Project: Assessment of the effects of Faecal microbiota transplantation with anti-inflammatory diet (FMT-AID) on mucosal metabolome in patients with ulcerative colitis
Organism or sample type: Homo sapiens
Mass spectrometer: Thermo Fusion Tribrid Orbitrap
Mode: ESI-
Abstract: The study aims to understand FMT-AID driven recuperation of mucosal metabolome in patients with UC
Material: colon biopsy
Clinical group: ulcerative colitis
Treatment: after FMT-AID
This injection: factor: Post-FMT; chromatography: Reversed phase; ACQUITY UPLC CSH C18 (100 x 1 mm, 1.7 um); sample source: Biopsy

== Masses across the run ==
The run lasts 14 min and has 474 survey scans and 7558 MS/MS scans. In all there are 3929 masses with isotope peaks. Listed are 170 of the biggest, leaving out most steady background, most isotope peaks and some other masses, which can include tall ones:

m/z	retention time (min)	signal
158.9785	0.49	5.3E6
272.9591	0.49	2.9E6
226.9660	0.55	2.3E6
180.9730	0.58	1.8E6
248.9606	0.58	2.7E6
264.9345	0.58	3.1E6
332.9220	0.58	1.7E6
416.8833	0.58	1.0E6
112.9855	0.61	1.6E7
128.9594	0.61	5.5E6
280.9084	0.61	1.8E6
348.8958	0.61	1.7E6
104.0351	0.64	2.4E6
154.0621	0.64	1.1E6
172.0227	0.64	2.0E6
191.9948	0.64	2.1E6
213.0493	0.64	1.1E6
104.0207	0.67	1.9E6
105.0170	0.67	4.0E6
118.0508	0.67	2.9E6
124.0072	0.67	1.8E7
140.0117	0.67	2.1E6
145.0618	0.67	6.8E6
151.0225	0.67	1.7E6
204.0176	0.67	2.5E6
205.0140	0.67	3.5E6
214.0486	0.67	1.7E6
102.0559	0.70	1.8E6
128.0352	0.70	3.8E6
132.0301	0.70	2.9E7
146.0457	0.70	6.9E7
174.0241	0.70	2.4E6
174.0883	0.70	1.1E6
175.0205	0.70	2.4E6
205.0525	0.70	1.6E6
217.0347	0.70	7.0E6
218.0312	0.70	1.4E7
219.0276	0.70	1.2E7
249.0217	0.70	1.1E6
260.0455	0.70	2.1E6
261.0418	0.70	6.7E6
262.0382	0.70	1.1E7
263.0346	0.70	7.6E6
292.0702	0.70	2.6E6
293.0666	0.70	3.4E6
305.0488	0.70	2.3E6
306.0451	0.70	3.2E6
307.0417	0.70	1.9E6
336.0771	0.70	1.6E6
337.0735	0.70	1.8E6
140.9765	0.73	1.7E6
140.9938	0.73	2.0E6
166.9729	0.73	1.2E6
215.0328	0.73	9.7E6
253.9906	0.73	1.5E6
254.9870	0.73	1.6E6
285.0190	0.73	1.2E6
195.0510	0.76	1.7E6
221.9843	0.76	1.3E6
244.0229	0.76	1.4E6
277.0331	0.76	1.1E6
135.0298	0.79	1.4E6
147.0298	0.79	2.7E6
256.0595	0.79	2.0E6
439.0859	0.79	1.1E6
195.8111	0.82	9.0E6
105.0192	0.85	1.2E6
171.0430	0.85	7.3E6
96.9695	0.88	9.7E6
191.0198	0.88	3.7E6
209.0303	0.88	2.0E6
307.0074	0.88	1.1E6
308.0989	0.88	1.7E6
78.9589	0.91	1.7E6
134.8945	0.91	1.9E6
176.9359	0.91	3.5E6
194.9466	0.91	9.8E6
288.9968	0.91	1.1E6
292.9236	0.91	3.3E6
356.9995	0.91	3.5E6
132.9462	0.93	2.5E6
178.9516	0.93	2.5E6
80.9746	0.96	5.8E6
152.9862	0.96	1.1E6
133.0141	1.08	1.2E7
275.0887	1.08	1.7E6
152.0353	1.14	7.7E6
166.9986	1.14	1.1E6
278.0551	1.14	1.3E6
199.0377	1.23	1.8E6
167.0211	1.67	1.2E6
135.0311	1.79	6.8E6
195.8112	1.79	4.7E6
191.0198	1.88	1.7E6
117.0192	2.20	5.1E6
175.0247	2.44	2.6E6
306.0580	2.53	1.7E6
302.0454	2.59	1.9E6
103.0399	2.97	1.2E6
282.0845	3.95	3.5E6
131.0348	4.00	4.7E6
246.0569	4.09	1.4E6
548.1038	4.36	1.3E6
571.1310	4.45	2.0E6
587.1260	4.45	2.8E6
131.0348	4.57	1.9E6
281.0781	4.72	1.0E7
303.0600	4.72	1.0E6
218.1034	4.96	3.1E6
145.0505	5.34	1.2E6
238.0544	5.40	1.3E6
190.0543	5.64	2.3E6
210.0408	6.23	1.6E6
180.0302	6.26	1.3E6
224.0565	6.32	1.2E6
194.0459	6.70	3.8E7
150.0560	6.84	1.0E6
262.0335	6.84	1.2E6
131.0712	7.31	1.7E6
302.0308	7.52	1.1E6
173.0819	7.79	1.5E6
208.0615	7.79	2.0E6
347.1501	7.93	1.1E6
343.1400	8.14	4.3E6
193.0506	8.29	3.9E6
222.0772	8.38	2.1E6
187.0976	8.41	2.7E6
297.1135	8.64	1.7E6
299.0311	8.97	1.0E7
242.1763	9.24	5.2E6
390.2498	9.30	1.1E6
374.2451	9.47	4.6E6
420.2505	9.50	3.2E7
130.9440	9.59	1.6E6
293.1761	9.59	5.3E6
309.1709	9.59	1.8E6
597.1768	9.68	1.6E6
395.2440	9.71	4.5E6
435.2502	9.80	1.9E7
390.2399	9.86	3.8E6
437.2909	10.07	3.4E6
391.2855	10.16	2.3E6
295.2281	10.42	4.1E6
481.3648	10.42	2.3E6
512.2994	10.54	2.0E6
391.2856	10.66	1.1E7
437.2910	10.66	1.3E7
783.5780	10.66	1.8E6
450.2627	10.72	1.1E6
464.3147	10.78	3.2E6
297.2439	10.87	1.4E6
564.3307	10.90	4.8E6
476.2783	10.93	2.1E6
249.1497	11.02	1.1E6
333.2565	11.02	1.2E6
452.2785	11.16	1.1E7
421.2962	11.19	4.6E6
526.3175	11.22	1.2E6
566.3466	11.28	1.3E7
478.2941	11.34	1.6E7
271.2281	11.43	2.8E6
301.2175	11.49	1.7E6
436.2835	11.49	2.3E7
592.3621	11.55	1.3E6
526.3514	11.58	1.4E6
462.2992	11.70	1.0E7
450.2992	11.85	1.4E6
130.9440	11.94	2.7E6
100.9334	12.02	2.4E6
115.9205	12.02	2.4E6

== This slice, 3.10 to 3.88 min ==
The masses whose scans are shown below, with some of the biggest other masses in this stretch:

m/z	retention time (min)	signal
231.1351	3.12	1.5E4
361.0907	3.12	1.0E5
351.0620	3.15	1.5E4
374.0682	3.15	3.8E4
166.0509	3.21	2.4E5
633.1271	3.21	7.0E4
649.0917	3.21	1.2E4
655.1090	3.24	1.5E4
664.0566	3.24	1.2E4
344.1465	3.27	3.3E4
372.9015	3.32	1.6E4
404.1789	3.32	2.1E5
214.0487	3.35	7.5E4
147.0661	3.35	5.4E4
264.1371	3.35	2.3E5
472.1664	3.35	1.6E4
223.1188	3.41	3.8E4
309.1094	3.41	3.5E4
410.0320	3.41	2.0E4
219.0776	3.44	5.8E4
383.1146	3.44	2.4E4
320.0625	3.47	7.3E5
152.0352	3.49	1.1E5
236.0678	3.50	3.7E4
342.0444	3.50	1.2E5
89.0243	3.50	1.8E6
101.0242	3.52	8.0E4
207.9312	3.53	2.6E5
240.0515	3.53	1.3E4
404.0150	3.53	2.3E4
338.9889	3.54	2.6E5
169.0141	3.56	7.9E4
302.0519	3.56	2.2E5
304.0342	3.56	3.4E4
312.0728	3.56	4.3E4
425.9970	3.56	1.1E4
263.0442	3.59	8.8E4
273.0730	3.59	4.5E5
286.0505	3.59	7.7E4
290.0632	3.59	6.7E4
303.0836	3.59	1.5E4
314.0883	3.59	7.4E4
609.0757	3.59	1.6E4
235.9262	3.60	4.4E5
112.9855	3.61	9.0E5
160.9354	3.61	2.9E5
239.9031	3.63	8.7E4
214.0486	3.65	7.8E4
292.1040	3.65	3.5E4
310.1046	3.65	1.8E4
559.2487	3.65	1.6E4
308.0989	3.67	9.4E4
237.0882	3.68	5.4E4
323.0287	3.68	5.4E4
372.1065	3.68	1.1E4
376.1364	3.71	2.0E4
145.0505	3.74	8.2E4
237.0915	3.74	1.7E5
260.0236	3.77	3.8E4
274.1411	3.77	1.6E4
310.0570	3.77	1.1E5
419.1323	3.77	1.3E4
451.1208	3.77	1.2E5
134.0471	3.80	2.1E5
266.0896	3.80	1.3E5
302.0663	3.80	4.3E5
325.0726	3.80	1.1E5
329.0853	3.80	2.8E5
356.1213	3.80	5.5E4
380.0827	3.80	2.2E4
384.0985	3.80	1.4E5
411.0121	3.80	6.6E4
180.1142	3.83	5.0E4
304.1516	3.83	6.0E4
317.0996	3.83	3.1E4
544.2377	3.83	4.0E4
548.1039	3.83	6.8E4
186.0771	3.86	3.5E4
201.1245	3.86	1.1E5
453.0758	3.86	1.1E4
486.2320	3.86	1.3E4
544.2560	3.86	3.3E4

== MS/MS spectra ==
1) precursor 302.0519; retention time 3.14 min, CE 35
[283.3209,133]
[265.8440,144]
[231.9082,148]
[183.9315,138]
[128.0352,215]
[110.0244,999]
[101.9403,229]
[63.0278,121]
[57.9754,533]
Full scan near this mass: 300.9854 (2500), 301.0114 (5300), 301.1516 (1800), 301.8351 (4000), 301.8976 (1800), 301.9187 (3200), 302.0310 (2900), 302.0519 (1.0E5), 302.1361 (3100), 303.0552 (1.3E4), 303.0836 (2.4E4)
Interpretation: Ion formula probably C11H12NO9-. This scan alone may not settle the call. Much of the strong signal is not assigned to this ion.

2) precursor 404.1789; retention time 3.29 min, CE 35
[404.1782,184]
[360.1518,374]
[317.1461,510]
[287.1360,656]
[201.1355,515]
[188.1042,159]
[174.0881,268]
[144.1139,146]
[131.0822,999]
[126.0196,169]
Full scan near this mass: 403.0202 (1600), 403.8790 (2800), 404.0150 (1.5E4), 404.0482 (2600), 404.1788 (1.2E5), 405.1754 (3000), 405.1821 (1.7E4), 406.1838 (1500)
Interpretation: C15H26N5O8-; most likely C15H27N5O8 as [M-H]-. No structure assigned. Likely class: Polypeptides.
Ranked candidates for C15H27N5O8 [M-H]-:
- CC(=O)NC(CO)C(=O)NC(C(=O)NC(CCCNC(N)=O)C(=O)O)C(C)O (in silico) (0.16)
- CC(O)C(NC=O)C(=O)NC(C(=O)NC(CCCNC(N)=O)C(=O)O)C(C)O (in silico) (0.03)
- CC(=O)NC(C(=O)NC(CO)C(=O)NC(CCCNC(N)=O)C(=O)O)C(C)O (in silico) (0.03)
- other (0.78)
Assigned peaks:
- 126.0196 = C5H4NO3-
- 131.0822 = C5H11N2O2-
- 144.1139 = C6H14N3O-
- 174.0881 = C6H12N3O3-
- 188.1042 = C7H14N3O3-
- 201.1355 = C8H17N4O2-
- 287.1360 = C11H19N4O5-
- 317.1461 = C12H21N4O6- (loss of C3H5NO2)
- 360.1518 = C13H22N5O7- (loss of C2H4O)
- 404.1782 = precursor

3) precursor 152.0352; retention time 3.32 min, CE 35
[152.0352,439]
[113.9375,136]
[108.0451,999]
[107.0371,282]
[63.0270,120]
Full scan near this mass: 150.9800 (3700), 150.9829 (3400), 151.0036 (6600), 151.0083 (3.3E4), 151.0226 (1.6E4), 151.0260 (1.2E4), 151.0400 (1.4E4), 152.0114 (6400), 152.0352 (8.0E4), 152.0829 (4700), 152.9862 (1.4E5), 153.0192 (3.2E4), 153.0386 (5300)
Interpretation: C7H6NO3-; most likely C7H7NO3 as [M-H]-. No structure assigned.
Assigned peaks:
- 107.0371 = C6H5NO-•
- 108.0451 = C6H6NO- (loss of CO2)
- 152.0352 = precursor

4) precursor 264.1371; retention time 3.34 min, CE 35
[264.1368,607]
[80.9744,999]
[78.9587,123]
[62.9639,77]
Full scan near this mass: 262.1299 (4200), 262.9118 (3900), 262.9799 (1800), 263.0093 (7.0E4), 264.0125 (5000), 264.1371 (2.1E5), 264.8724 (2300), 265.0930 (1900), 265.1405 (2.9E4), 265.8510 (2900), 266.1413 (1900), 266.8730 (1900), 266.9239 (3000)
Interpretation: C11H23NO4P-; most likely C11H24NO4P as [M-H]-. No structure assigned.
Ranked candidates for C11H24NO4P [M-H]-:
- CCCCCCCCCCNC(=O)P(=O)(O)O (in silico) (0.14)
- other (0.86)
Assigned peaks:
- 78.9587 = O3P-
- 80.9744 = H2O3P-
- 264.1368 = precursor

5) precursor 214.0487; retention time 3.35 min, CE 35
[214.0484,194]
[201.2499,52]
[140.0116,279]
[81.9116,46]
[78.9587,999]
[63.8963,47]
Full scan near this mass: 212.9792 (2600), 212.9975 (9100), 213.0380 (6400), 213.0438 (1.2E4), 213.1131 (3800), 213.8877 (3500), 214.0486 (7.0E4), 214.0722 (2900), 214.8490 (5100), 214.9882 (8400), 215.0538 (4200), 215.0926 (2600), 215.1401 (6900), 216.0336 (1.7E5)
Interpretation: Composition C5H13NO6P-; not identified further. Likely class: Glycerophospholipids.
Assigned peaks:
- 78.9587 = O3P-
- 140.0116 = C2H7NO4P- (loss of C3H6O2)
- 214.0484 = precursor

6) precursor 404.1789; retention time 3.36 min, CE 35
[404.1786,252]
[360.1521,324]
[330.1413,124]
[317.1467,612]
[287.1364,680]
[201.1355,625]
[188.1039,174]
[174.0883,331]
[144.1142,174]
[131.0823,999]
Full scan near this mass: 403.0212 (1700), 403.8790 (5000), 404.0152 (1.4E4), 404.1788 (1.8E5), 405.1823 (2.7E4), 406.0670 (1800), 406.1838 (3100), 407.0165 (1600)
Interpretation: Composition C15H26N5O8-; not identified further. Likely class: Polypeptides.
Assigned peaks:
- 131.0823 = C5H11N2O2-
- 144.1142 = C6H14N3O-
- 174.0883 = C6H12N3O3-
- 188.1039 = C7H14N3O3-
- 201.1355 = C8H17N4O2-
- 287.1364 = C11H19N4O5-
- 317.1467 = C12H21N4O6- (loss of C3H5NO2)
- 330.1413 = C12H20N5O6- (loss of C3H6O2)
- 360.1521 = C13H22N5O7- (loss of C2H4O)
- 404.1786 = precursor

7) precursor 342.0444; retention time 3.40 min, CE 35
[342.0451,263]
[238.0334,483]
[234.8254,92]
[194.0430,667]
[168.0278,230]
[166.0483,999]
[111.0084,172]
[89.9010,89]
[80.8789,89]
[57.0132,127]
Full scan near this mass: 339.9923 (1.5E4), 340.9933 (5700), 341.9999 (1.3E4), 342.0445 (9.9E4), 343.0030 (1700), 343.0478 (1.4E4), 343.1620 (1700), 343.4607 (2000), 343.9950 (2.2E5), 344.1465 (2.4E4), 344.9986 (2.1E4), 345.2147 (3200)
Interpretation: C11H13NNaO10-; most likely C11H15NO10 as [M+Na-2H]-. No structure assigned. Likely class: Carboxylic acids and derivatives. Another ion of the same compound would help confirm this.
Assigned peaks:
- 111.0084 = C5H3O3-
- 166.0483 = C6H9NNaO3-
- 168.0278 = C5H7NNaO4-
- 194.0430 = C7H9NNaO4-
- 238.0334 = C8H9NNaO6-
- 342.0451 = precursor

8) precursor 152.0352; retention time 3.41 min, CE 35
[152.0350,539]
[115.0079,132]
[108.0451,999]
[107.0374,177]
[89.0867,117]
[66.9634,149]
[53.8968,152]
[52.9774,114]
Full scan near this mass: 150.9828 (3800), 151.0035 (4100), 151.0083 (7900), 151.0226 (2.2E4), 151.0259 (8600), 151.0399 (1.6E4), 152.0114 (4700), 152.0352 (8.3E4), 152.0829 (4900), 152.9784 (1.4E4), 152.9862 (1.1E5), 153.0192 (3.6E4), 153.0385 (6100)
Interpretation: C7H6NO3-; most likely C7H7NO3 as [M-H]-. No structure assigned.
Assigned peaks:
- 107.0374 = C6H5NO-•
- 108.0451 = C6H6NO- (loss of CO2)
- 152.0350 = precursor

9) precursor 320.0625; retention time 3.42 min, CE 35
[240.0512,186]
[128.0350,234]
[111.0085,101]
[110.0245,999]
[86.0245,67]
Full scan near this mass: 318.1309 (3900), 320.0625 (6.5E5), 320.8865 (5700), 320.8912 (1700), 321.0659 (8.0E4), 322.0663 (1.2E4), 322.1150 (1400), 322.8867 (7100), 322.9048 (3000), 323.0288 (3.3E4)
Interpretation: Elutes with scan 7, and together they fit one molecule, C11H15NO10, as [M+Na-2H]- there and [M-H]- here. The ion is then C11H14NO10-.
Ranked candidates for C11H15NO10 [M-H]-:
- O=C(O)CCC(NC(=O)CC(O)(CC(=O)O)C(=O)O)C(=O)O (0.47)
- O=C(O)CCC(NC(=O)C(O)(CC(=O)O)CC(=O)O)C(=O)O (0.30)
- other (0.23)
Assigned peaks:
- 86.0245 = C3H4NO2-
- 110.0245 = C5H4NO2-
- 111.0085 = C5H3O3-
- 128.0350 = C5H6NO3-
- 240.0512 = C10H10NO6- (loss of CH4O4)

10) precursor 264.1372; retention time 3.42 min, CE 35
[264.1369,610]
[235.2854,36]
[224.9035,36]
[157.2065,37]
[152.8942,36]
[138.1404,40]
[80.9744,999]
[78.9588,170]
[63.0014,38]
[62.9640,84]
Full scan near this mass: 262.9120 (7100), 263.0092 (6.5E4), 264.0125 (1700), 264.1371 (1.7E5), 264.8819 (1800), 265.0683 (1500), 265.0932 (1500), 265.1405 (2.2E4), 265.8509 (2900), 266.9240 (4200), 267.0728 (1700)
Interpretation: C11H23NO4P-; most likely C11H24NO4P as [M-H]-. No structure assigned.
Ranked candidates for C11H24NO4P [M-H]-:
- CCCCCCCCCCNC(=O)P(=O)(O)O (in silico) (0.14)
- other (0.86)
Assigned peaks:
- 78.9588 = O3P-
- 80.9744 = H2O3P-
- 264.1369 = precursor

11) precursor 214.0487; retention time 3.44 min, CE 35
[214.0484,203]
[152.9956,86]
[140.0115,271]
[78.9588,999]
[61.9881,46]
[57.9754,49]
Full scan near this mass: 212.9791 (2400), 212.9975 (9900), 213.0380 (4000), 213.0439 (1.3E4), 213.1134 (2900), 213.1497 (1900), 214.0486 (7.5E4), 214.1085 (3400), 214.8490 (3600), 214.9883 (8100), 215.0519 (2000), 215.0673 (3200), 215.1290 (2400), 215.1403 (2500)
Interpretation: Composition C5H13NO6P-; not identified further. Likely class: Glycerophospholipids.
Assigned peaks:
- 78.9588 = O3P-
- 140.0115 = C2H7NO4P- (loss of C3H6O2)
- 152.9956 = C3H6O5P- (loss of C2H7NO)
- 214.0484 = precursor

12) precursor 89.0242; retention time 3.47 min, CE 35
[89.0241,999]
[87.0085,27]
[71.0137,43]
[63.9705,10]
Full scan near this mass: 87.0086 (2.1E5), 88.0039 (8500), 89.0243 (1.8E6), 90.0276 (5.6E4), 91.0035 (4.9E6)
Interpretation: Composition C3H5O3-; not identified further.
Ranked candidates for C3H6O3 [M-H]-:
- Lactic acid, CC(O)C(=O)O (0.30)
- Dihydroxyacetone, O=C(CO)CO (0.04)
- 1,1-dihydroxypropan-2-one, CC(=O)C(O)O (0.04)
- other (0.62)
Assigned peaks:
- 71.0137 = C3H3O2- (loss of H2O)
- 89.0241 = precursor

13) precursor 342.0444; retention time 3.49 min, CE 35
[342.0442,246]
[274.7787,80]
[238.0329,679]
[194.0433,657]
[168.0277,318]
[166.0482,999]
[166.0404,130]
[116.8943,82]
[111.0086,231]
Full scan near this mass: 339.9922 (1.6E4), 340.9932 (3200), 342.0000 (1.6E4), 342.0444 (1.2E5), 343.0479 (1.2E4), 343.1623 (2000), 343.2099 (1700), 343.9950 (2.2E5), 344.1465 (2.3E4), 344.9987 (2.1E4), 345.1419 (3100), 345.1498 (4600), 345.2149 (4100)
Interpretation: C11H13NNaO10-; most likely C11H15NO10 as [M+Na-2H]-. No structure assigned. Likely class: Carboxylic acids and derivatives. Another ion of the same compound would help confirm this.
Assigned peaks:
- 111.0086 = C5H3O3-
- 166.0482 = C6H9NNaO3-
- 168.0277 = C5H7NNaO4-
- 194.0433 = C7H9NNaO4-
- 238.0329 = C8H9NNaO6-
- 342.0442 = precursor

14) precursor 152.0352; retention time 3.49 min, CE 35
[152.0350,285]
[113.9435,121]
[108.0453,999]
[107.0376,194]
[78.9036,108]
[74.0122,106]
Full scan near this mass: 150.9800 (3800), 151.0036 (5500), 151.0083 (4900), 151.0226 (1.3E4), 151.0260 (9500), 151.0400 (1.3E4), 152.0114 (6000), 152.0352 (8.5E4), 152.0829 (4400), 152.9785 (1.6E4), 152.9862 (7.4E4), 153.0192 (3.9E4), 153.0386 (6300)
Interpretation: C7H6NO3-; most likely C7H7NO3 as [M-H]-. No structure assigned.
Assigned peaks:
- 107.0376 = C6H5NO-•
- 108.0453 = C6H6NO- (loss of CO2)
- 152.0350 = precursor

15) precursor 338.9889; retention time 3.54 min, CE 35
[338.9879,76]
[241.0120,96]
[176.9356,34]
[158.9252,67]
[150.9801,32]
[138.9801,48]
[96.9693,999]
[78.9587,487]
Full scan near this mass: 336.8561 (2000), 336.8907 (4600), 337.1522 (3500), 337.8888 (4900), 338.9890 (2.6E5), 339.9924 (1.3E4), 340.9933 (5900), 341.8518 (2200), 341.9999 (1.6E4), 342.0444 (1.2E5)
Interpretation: C6H13O12P2-; most likely C6H14O12P2 as [M-H]-. No structure assigned. Likely class: Organooxygen compounds.
Assigned peaks:
- 78.9587 = O3P-
- 96.9693 = H2O4P-
- 138.9801 = C2H4O5P-
- 241.0120 = C6H10O8P- (loss of H3PO4)
- 338.9879 = precursor

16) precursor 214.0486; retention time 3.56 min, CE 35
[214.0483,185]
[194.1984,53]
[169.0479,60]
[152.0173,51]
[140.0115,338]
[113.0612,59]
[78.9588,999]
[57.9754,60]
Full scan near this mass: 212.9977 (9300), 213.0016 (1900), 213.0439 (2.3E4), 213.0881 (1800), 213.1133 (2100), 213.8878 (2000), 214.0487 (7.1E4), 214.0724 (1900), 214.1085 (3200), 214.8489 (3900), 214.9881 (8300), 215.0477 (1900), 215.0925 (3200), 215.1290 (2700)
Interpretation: Composition C5H13NO6P-; not identified further.
Assigned peaks:
- 78.9588 = O3P-
- 140.0115 = C2H7NO4P- (loss of C3H6O2)
- 214.0483 = precursor

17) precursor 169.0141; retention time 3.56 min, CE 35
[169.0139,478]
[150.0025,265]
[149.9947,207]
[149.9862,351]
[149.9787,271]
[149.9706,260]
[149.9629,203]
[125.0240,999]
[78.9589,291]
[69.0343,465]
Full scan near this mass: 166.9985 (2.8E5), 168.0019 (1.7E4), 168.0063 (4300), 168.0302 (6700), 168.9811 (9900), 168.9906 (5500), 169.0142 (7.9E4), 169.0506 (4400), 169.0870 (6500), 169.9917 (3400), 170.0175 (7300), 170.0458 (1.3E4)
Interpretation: Composition C7H5O5-; not identified further.

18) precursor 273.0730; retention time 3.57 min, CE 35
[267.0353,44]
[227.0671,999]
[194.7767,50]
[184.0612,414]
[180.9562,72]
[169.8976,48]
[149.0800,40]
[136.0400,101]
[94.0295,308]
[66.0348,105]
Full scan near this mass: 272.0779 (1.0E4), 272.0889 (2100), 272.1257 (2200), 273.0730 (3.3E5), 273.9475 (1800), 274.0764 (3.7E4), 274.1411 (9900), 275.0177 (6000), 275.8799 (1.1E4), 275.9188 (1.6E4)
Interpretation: Composition C10H13N2O7-; not identified further.
Assigned peaks:
- 66.0348 = C4H4N-
- 94.0295 = C5H4NO-
- 136.0400 = C7H6NO2-
- 184.0612 = C8H10NO4- (loss of C2H3NO3)
- 227.0671 = C9H11N2O5- (loss of CH2O2)

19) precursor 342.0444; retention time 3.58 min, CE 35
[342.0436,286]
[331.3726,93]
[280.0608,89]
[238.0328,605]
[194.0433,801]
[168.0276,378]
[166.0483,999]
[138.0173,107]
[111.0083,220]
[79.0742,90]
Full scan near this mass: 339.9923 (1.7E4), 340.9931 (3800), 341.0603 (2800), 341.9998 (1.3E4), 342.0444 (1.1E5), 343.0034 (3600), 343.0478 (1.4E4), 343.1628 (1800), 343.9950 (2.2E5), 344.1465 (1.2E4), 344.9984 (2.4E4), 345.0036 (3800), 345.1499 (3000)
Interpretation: C11H13NNaO10-; most likely C11H15NO10 as [M+Na-2H]-. No structure assigned. Likely class: Carboxylic acids and derivatives. Another ion of the same compound would help confirm this.
Assigned peaks:
- 111.0083 = C5H3O3-
- 138.0173 = C4H5NNaO3-
- 166.0483 = C6H9NNaO3-
- 168.0276 = C5H7NNaO4-
- 194.0433 = C7H9NNaO4-
- 238.0328 = C8H9NNaO6-
- 342.0436 = precursor

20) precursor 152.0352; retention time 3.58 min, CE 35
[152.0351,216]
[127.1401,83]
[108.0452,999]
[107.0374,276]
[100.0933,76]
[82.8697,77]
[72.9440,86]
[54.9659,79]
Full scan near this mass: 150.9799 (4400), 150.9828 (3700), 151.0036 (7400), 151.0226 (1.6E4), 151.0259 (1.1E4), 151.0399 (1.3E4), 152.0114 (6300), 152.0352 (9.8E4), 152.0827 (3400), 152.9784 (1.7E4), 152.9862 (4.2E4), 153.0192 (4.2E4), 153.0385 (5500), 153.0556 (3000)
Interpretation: C7H6NO3-; most likely C7H7NO3 as [M-H]-. No structure assigned.
Assigned peaks:
- 107.0374 = C6H5NO-•
- 108.0452 = C6H6NO- (loss of CO2)
- 152.0351 = precursor

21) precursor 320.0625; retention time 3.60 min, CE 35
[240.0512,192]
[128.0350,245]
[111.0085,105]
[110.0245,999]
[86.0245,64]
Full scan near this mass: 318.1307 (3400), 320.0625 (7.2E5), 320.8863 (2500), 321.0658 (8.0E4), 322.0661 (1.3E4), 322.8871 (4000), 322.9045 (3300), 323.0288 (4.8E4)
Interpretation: Elutes with scan 7, and together they fit one molecule, C11H15NO10, as [M+Na-2H]- there and [M-H]- here. So this ion is probably C11H14NO10-.
Ranked candidates for C11H15NO10 [M-H]-:
- O=C(O)CCC(NC(=O)CC(O)(CC(=O)O)C(=O)O)C(=O)O (0.47)
- O=C(O)CCC(NC(=O)C(O)(CC(=O)O)CC(=O)O)C(=O)O (0.30)
- other (0.23)
Assigned peaks:
- 86.0245 = C3H4NO2-
- 110.0245 = C5H4NO2-
- 111.0085 = C5H3O3-
- 128.0350 = C5H6NO3-
- 240.0512 = C10H10NO6- (loss of CH4O4)

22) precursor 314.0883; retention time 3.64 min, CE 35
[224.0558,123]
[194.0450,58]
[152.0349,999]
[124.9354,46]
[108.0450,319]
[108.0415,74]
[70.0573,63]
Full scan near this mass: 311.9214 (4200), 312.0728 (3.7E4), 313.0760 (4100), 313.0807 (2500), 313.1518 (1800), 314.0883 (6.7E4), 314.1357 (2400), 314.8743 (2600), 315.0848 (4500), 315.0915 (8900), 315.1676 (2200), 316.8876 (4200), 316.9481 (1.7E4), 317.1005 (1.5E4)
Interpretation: C13H16NO8-; most likely C13H17NO8 as [M-H]-. No structure assigned.
Assigned peaks:
- 108.0450 = C6H6NO-
- 152.0349 = C7H6NO3-
- 194.0450 = C9H8NO4-
- 224.0558 = C10H10NO5- (loss of C3H6O3)

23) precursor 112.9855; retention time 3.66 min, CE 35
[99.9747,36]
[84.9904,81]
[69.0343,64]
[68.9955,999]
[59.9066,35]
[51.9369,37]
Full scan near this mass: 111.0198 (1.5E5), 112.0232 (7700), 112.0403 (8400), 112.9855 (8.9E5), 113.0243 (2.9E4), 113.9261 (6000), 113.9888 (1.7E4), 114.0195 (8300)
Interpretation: Likely Trifluoroacetic acid, O=C(O)C(F)(F)F (C2HF3O2, [M-H]-). Likely class: Carboxylic acids and derivatives.
Ranked candidates for C2HF3O2 [M-H]-:
- Trifluoroacetic acid, O=C(O)C(F)(F)F (0.81)
- other (0.19)
Assigned peaks:
- 68.9955 = CF3- (loss of CO2)
- 84.9904 = CF3O- (loss of CO)

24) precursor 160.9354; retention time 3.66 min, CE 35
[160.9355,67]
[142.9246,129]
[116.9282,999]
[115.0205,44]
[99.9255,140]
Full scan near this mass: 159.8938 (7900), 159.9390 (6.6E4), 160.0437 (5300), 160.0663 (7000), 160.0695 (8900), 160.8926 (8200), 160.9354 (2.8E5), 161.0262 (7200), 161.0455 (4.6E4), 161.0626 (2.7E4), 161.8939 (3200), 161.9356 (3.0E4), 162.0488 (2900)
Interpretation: Reads as inorganic or metal-containing ion.

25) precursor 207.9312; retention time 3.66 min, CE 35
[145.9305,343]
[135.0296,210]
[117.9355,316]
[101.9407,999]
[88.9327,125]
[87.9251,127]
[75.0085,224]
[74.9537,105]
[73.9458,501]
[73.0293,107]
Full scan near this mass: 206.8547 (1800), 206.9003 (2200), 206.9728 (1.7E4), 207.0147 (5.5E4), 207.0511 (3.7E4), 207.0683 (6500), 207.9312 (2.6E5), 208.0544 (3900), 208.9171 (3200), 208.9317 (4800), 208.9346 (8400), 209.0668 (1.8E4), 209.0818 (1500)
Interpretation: Reads as inorganic or metal-containing ion.

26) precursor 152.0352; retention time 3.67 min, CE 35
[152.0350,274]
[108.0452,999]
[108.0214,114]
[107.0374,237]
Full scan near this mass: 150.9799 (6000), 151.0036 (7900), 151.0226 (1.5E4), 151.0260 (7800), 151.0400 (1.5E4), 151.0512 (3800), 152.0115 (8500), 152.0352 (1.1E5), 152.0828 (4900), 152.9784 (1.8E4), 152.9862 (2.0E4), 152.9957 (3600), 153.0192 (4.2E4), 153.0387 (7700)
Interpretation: C7H6NO3-; most likely C7H7NO3 as [M-H]-. No structure assigned.
Ranked candidates for C7H7NO3 [M-H]-:
- 5-Aminosalicylic acid, Nc1ccc(O)c(C(=O)O)c1 (0.23)
- 2-Amino-5-hydroxybenzoic acid, Nc1ccc(O)cc1C(=O)O (0.14)
- other (0.63)
Assigned peaks:
- 107.0374 = C6H5NO-•
- 108.0214 = C6H4O2-•
- 108.0452 = C6H6NO- (loss of CO2)
- 152.0350 = precursor

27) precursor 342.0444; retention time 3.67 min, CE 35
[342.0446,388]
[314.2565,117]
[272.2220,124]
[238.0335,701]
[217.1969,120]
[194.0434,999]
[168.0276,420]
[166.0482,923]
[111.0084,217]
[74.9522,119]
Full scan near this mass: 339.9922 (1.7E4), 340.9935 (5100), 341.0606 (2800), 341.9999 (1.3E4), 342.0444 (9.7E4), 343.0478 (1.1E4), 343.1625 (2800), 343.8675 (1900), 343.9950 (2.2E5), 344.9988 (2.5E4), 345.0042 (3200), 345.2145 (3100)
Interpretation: C11H13NNaO10-; most likely C11H15NO10 as [M+Na-2H]-. No structure assigned. Likely class: Carboxylic acids and derivatives. Another ion of the same compound would help confirm this.
Assigned peaks:
- 111.0084 = C5H3O3-
- 166.0482 = C6H9NNaO3-
- 168.0276 = C5H7NNaO4-
- 194.0434 = C7H9NNaO4-
- 238.0335 = C8H9NNaO6-
- 342.0446 = precursor

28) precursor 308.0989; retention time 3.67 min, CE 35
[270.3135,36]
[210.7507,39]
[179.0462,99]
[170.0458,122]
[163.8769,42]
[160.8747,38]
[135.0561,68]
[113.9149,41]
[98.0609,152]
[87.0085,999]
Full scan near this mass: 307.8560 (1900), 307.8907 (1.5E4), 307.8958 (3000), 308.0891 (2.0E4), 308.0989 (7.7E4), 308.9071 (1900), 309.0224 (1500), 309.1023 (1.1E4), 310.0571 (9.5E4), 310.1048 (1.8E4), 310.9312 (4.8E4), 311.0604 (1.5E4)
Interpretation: Likely N-acetylneuraminate, CC(=O)NC1C(O)CC(O)(C(=O)O)OC1C(O)C(O)CO (C11H19NO9, [M-H]-). Likely class: Organooxygen compounds. This scan alone may not settle the call.
Ranked candidates for C11H19NO9 [M-H]-:
- N-acetylneuraminate, CC(=O)NC1C(O)CC(O)(C(=O)O)OC1C(O)C(O)CO (0.75)
- Aceneuramic acid, CC(=O)NC(C(O)CC(=O)C(=O)O)C(O)C(O)C(O)CO (0.05)
- other (0.20)
Assigned peaks:
- 87.0085 = C3H3O3-
- 98.0609 = C5H8NO-
- 170.0458 = C7H8NO4-

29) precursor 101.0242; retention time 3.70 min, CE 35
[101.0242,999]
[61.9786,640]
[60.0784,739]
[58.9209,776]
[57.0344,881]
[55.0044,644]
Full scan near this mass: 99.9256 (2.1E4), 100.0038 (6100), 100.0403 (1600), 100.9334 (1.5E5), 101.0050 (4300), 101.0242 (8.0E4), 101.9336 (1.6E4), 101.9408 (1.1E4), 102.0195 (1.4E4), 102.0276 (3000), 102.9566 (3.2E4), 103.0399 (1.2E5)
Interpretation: Ion formula probably C4H5O3-. This scan alone may not settle the call. The spectrum may be mixed.

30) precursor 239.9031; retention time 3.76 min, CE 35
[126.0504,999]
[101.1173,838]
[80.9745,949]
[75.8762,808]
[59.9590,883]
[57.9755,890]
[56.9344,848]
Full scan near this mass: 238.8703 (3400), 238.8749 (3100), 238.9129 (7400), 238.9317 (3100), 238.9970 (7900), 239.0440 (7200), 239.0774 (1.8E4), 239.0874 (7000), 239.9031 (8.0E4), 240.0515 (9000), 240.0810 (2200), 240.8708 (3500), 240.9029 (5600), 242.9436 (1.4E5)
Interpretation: Reads as inorganic or metal-containing ion.

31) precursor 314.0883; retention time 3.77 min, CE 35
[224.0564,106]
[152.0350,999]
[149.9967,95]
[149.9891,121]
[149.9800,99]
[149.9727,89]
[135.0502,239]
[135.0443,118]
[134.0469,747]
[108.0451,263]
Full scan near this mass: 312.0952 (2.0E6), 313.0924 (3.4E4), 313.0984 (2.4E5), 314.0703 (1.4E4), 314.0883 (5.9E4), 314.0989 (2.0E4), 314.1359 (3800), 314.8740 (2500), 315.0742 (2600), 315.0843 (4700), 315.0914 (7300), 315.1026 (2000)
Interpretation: Ion formula probably C13H16NO8-.
Assigned peaks:
- 108.0451 = C6H6NO-
- 135.0443 = C8H7O2-
- 152.0350 = C7H6NO3-
- 224.0564 = C10H10NO5- (loss of C3H6O3)

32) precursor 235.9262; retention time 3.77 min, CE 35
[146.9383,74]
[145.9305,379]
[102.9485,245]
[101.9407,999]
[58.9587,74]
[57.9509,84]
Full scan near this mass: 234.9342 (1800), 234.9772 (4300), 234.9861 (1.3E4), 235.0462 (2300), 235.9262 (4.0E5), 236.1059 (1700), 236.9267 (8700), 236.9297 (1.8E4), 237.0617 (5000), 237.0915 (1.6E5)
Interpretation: Reads as inorganic or metal-containing ion.

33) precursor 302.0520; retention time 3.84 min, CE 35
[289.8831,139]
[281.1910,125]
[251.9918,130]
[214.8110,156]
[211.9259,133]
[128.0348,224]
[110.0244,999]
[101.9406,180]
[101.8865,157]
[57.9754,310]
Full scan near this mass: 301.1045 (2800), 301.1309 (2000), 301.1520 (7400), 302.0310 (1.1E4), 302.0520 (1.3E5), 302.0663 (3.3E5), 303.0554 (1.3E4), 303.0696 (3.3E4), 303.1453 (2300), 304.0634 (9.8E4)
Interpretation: Ion formula probably C11H12NO9-. This scan alone may not settle the call. Much of the strong signal is not assigned to this ion. The spectrum may be mixed.

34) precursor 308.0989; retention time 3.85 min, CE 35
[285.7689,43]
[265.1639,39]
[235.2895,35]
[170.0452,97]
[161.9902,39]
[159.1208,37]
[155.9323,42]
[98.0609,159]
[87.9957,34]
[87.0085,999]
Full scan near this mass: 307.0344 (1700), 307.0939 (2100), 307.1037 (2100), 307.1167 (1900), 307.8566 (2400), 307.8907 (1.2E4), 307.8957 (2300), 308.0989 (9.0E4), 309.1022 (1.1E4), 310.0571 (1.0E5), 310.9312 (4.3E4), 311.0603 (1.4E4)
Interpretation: Tentatively N-acetylneuraminate, CC(=O)NC1C(O)CC(O)(C(=O)O)OC1C(O)C(O)CO (C11H19NO9, [M-H]-). Likely class: Organooxygen compounds.
Ranked candidates for C11H19NO9 [M-H]-:
- N-acetylneuraminate, CC(=O)NC1C(O)CC(O)(C(=O)O)OC1C(O)C(O)CO (0.51)
- Aceneuramic acid, CC(=O)NC(C(O)CC(=O)C(=O)O)C(O)C(O)C(O)CO (0.08)
- other (0.41)
Assigned peaks:
- 87.0085 = C3H3O3-
- 98.0609 = C5H8NO-
- 170.0452 = C7H8NO4-

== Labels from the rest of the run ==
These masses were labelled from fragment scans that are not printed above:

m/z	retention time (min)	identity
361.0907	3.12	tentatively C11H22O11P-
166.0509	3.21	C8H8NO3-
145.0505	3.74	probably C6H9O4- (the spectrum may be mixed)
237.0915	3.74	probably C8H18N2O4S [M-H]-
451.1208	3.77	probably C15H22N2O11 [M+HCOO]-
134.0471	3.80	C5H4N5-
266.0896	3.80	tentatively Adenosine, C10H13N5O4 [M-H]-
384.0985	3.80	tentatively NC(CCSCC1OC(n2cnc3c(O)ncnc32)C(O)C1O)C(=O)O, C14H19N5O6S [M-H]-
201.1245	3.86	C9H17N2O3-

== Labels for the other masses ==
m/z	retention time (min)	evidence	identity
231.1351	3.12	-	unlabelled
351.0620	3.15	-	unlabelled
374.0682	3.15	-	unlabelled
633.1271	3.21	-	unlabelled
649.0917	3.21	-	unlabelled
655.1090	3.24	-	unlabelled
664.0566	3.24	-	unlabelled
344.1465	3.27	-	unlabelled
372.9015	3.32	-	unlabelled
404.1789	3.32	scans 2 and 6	probably C15H27N5O8 [M-H]-
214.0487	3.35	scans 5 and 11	C5H13NO6P-
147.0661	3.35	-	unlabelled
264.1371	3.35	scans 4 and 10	probably C11H24NO4P [M-H]-
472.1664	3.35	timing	probably [M-H+HCOONa]- of the molecule that gives 404.1789 (C15H27N5O8)
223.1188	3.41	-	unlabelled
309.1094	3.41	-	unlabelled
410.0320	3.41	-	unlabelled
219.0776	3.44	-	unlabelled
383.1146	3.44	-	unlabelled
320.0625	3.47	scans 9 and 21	probably C11H15NO10 [M-H]-
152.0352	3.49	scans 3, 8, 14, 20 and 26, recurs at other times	probably C7H7NO3 [M-H]- (perhaps background, or a peak's tail)
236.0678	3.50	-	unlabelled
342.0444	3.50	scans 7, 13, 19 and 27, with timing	probably [M+Na-2H]- of the molecule that gives 320.0625 (C11H15NO10)
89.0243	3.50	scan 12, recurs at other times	C3H5O3- (perhaps background, or a peak's tail)
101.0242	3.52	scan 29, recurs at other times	tentatively C4H5O3- (the spectrum may be mixed) (perhaps background, or a peak's tail)
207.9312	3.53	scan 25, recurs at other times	probably an inorganic or metal-containing ion (perhaps background, or a peak's tail)
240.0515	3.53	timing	probably an in-source fragment of the molecule that gives 320.0625 (C11H15NO10)
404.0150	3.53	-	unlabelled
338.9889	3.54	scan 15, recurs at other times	probably C6H14O12P2 [M-H]- (perhaps background, or a peak's tail)
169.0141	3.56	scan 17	probably C7H5O5-
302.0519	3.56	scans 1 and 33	tentatively C11H12NO9- (the spectrum may be mixed)
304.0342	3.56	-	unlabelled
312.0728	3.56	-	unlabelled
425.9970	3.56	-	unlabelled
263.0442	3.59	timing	probably [M+Cl]- of the molecule that gives 273.0730 (C9H12N2O5)
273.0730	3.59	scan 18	C10H13N2O7-, which with 263.0442 and 290.0632 fits [M+HCOO]- of C9H12N2O5
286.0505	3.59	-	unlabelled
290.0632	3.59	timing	probably [M+NO3]- of the molecule that gives 273.0730 (C9H12N2O5)
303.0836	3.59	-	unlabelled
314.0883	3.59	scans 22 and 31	probably C13H17NO8 [M-H]-
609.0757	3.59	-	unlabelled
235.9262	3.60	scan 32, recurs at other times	probably an inorganic or metal-containing ion (perhaps background, or a peak's tail)
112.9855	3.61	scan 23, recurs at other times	likely Trifluoroacetic acid, C2HF3O2 [M-H]-, usually a lab contaminant (perhaps background, or a peak's tail)
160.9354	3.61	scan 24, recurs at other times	probably an inorganic or metal-containing ion (perhaps background, or a peak's tail)
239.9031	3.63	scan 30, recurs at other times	probably an inorganic or metal-containing ion (perhaps background, or a peak's tail)
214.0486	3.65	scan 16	C5H13NO6P-
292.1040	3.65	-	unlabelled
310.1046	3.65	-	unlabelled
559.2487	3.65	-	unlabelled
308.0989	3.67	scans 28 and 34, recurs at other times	likely N-acetylneuraminate, C11H19NO9 [M-H]- (perhaps background, or a peak's tail)
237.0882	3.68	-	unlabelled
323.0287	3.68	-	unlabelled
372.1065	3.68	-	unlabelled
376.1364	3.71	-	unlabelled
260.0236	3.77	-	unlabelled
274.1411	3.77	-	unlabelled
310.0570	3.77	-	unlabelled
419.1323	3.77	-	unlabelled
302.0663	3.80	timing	probably [M+Cl]- of the molecule that gives 266.0896 (tentatively Adenosine)
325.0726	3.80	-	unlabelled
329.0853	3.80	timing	probably [M+NO3]- of the molecule that gives 266.0896 (tentatively Adenosine)
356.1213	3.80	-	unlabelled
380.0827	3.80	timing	probably [M+CF3COO]- of the molecule that gives 266.0896 (tentatively Adenosine)
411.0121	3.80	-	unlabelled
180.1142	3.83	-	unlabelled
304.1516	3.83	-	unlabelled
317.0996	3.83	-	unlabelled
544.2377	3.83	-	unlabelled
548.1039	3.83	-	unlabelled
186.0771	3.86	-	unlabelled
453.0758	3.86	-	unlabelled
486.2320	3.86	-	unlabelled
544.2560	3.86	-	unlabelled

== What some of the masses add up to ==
- At 3.32 min, 2 masses probably come from one molecule, C15H27N5O8: 404.1789 [M-H]- and 472.1664 [M-H+HCOONa]-.
- At 3.47 min, 3 masses probably come from one molecule, C11H15NO10: 320.0625 [M-H]-, 342.0444 [M+Na-2H]- and 240.0515 fragment.
- At 3.59 min, 3 masses probably come from one molecule, C9H12N2O5: 273.0730 [M+HCOO]-, 263.0442 [M+Cl]- and 290.0632 [M+NO3]-.
- At 3.80 min, 4 masses probably come from one molecule, tentatively Adenosine (C10H13N5O4): 266.0896 [M-H]-, 302.0663 [M+Cl]-, 329.0853 [M+NO3]- and 380.0827 [M+CF3COO]-.